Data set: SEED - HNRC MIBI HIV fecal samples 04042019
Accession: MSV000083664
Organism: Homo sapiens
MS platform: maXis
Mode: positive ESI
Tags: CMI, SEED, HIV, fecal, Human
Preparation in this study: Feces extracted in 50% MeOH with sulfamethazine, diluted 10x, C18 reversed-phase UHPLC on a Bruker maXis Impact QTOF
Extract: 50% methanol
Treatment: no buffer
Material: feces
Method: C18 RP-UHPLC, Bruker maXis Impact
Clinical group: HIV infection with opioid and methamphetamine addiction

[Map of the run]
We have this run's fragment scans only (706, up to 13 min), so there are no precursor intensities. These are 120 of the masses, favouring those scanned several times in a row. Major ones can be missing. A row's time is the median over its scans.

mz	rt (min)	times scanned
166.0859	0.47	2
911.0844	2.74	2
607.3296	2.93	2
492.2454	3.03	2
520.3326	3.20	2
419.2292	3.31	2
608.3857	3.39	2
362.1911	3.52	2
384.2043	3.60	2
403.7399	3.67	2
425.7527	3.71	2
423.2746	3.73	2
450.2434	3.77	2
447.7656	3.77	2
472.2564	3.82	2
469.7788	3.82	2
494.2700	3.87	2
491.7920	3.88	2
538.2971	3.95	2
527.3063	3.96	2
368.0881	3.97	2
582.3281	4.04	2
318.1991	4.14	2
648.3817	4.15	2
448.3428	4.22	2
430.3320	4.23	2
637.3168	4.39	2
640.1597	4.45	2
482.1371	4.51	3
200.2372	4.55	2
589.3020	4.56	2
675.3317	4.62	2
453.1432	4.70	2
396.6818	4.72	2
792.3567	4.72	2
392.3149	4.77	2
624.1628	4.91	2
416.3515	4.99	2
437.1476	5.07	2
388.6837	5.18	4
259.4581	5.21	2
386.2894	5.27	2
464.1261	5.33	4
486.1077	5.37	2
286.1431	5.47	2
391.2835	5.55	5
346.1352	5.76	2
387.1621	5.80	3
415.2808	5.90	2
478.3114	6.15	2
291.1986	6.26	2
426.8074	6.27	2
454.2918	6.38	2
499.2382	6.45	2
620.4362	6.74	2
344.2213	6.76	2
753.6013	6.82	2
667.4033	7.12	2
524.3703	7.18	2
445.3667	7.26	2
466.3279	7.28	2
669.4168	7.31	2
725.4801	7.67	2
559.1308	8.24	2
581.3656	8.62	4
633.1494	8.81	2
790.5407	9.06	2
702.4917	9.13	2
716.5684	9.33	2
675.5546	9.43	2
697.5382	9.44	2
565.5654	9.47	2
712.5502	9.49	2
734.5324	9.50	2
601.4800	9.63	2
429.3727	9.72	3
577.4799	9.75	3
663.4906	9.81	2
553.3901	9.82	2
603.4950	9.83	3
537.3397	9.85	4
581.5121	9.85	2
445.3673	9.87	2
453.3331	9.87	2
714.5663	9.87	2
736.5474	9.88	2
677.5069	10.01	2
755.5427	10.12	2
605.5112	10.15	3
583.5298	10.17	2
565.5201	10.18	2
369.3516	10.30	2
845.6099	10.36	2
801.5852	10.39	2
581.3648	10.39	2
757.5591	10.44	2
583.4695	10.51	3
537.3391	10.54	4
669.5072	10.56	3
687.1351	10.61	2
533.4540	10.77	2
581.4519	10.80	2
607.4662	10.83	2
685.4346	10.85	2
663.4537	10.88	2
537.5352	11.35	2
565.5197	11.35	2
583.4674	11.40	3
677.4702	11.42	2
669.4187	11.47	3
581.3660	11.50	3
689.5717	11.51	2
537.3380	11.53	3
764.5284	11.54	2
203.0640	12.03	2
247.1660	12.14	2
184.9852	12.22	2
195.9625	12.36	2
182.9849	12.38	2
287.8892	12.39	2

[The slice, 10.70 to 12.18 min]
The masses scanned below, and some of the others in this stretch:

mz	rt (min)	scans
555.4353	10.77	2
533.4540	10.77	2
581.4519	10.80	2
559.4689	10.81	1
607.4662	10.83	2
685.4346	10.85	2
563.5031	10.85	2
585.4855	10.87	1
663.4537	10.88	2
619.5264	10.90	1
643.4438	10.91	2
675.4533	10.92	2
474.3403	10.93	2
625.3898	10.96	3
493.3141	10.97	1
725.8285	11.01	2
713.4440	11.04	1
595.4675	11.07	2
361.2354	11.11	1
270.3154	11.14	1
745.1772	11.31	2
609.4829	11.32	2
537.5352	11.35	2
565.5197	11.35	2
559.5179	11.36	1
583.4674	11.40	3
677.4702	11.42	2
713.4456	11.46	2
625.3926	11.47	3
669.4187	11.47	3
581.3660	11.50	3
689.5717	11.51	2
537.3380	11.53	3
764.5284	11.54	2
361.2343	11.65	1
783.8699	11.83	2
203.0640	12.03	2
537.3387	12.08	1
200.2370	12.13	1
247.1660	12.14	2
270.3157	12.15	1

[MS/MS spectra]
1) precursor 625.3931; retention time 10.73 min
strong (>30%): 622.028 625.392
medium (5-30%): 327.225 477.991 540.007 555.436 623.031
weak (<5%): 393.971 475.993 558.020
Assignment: Ion formula probably C34H57O10+. This spectrum alone may not be enough to confirm it. Much of the strong signal is not assigned to this ion.

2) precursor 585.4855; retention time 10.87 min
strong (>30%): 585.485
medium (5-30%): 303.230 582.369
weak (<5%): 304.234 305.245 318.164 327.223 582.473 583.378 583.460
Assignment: The ion is C36H66NaO4+.

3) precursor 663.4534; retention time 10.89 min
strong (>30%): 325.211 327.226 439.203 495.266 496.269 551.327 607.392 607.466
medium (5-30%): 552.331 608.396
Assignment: Formula C42H63O4P, ion [M+H]+. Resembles Tris(2,4-di-tert-butylphenyl)phosphate (CC(C)(C)c1cc(C(C)(C)C)ccc1OP(=O)(Oc1ccc(C(C)(C)C)cc1C(C)(C)C)Oc1ccc(C(C)(C)C)cc1C(C)(C)C) but not peak for peak; possibly an isomer. Class: Organic phosphoric acids and derivatives.
Peak formulas, by exact mass: 608.396 C38H57O4P+•; 551.327 C34H48O4P+ (loss of C8H16); 495.266 C30H40O4P+ (loss of C12H24); 439.203 C26H32O4P+

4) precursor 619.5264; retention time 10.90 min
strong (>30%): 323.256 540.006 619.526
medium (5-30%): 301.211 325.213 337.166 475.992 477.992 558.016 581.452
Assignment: Ion formula probably C37H72NaO5+. Another ion of the same compound would help confirm this.

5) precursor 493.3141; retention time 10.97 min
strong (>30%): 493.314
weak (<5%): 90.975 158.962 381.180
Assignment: Ion formula probably C26H46NaO7+. Another ion of the same compound would help confirm this.

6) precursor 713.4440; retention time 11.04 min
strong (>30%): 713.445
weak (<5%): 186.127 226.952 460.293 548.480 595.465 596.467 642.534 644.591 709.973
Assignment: Ion formula probably C37H62N4NaO8+. A better scan would help confirm this.

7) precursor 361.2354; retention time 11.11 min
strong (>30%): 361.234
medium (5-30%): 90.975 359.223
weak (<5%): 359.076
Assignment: Ion formula probably C20H34NaO4+. A better scan would help confirm this.

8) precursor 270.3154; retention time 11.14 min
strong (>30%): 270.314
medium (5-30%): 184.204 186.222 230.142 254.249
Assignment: The ion is C18H40N+.

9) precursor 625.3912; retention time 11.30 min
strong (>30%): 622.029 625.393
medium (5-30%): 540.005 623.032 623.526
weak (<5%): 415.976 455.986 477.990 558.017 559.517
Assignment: Ion formula probably C32H58NaO10+. Another ion of the same compound would help confirm this. Much of the strong signal is not assigned to this ion.

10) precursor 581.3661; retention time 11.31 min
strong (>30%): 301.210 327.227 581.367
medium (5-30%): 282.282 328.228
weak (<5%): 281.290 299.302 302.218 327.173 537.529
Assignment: Ion formula probably C30H54NaO9+. Another ion of the same compound would help confirm this.
Peak formulas, by exact mass: 581.367 precursor; 327.227 C20H32NaO2+

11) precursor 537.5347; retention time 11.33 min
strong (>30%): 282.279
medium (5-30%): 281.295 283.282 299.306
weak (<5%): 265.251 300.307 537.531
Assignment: Tentatively N-[2-(hexadecanoylamino)ethyl]hexadecanamide, CCCCCCCCCCCCCCCC(=O)NCCNC(=O)CCCCCCCCCCCCCCC or a related isomer (C34H68N2O2, [M+H]+). Likely class: Fatty Acyls.
Peak formulas, by exact mass: 537.531 precursor; 299.306 C18H39N2O+; 282.279 C18H36NO+; 281.295 C18H37N2+

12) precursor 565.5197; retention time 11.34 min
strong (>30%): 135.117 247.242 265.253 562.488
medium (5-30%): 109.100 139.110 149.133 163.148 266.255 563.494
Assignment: The ion is C36H69O4+. Likely class: Fatty Acyls.
Peak formulas, by exact mass: 265.253 C18H33O+; 247.242 C18H31+; 163.148 C12H19+; 109.100 C8H13+

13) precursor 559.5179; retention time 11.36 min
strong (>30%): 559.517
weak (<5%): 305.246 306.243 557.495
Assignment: Elutes with scan 11, and the two masses fit one molecule, C34H68N2O2, as [M+H]+ there and [M+Na]+ here. Tentatively N-[2-(hexadecanoylamino)ethyl]hexadecanamide, CCCCCCCCCCCCCCCC(=O)NCCNC(=O)CCCCCCCCCCCCCCC or a related isomer (C34H68N2O2, [M+Na]+). Likely class: Fatty Acyls. Another ion of the same compound would help confirm this.
Peak formulas, by exact mass: 559.517 precursor; 305.246 C20H33O2+

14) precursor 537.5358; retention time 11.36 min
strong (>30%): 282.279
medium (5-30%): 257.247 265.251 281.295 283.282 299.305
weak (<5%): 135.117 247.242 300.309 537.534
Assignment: Tentatively N-[2-(hexadecanoylamino)ethyl]hexadecanamide, CCCCCCCCCCCCCCCC(=O)NCCNC(=O)CCCCCCCCCCCCCCC or a related isomer (C34H68N2O2, [M+H]+). Likely class: Fatty Acyls.
Peak formulas, by exact mass: 537.534 precursor; 299.305 C18H39N2O+; 282.279 C18H36NO+; 281.295 C18H37N2+; 265.251 C18H33O+; 257.247 C16H33O2+

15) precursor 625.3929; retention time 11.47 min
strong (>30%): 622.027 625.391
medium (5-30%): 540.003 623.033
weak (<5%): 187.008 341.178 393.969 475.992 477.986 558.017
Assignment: Ion formula probably C32H58NaO10+. Another ion of the same compound would help confirm this. Much of the strong signal is not assigned to this ion.

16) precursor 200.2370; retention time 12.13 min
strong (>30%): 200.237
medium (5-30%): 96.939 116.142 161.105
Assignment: The ion is C13H30N+. Likely class: Organonitrogen compounds.
Peak formulas, by exact mass: 200.237 precursor; 116.142 C7H18N+ (loss of C6H12)

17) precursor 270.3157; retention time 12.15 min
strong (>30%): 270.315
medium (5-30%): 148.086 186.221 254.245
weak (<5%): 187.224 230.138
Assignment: The ion is C18H40N+. Likely class: Organonitrogen compounds.
Peak formulas, by exact mass: 270.315 precursor; 186.221 C12H28N+ (loss of C6H12)

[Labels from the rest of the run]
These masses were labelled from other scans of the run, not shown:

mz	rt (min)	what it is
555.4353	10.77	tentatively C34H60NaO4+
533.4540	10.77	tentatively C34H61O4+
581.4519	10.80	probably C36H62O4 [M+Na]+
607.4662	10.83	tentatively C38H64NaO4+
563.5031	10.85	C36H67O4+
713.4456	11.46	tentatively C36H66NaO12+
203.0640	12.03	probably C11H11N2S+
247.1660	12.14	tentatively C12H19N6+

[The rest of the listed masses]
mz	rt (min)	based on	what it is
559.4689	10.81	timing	probably [M+H]+ of the molecule that gives 581.4519 (C36H62O4)
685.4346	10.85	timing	probably [M+Na]+ of the molecule that gives 663.4537 (tentatively Tris(2,4-di-tert-butylphenyl)phosphate or an isomer), usually a lab contaminant
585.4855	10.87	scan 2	probably C36H66NaO4+
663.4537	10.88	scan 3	tentatively Tris(2,4-di-tert-butylphenyl)phosphate or an isomer, C42H63O4P [M+H]+, usually a lab contaminant
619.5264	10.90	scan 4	tentatively C37H72NaO5+
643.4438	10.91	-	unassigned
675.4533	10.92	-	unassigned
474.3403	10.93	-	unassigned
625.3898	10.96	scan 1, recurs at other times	tentatively C34H57O10+ (the spectrum may be mixed) (perhaps background, or a peak's tail)
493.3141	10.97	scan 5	tentatively C26H46NaO7+
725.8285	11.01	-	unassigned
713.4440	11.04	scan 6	tentatively C37H62N4NaO8+
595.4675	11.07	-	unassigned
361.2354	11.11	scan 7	tentatively C20H34NaO4+
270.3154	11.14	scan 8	probably C18H40N+
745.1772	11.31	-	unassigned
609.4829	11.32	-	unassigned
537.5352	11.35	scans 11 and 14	tentatively N-[2-(hexadecanoylamino)ethyl]hexadecanamide or an isomer, C34H68N2O2 [M+H]+, usually a lab contaminant
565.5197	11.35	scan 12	C36H69O4+
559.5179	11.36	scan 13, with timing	probably [M+Na]+ of the molecule that gives 537.5352 (tentatively N-[2-(hexadecanoylamino)ethyl]hexadecanamide or an isomer), usually a lab contaminant
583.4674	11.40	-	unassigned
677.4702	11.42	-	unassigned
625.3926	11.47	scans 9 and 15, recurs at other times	tentatively C32H58NaO10+ (the spectrum may be mixed) (perhaps background, or a peak's tail)
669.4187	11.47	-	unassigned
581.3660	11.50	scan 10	tentatively C30H54NaO9+
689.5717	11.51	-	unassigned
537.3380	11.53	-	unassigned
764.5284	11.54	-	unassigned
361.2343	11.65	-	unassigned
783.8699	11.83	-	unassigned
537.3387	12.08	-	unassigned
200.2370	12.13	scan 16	C13H30N+
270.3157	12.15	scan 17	C18H40N+

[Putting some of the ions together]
- At 10.80 min, 2 masses probably come from one molecule, C36H62O4: 581.4519 [M+Na]+ and 559.4689 [M+H]+.
- At 10.88 min, 2 masses probably come from one molecule, tentatively Tris(2,4-di-tert-butylphenyl)phosphate or an isomer (C42H63O4P), usually a lab contaminant: 663.4537 [M+H]+ and 685.4346 [M+Na]+.
- At 11.35 min, 2 masses probably come from one molecule, tentatively N-[2-(hexadecanoylamino)ethyl]hexadecanamide or an isomer (C34H68N2O2), usually a lab contaminant: 537.5352 [M+H]+ and 559.5179 [M+Na]+.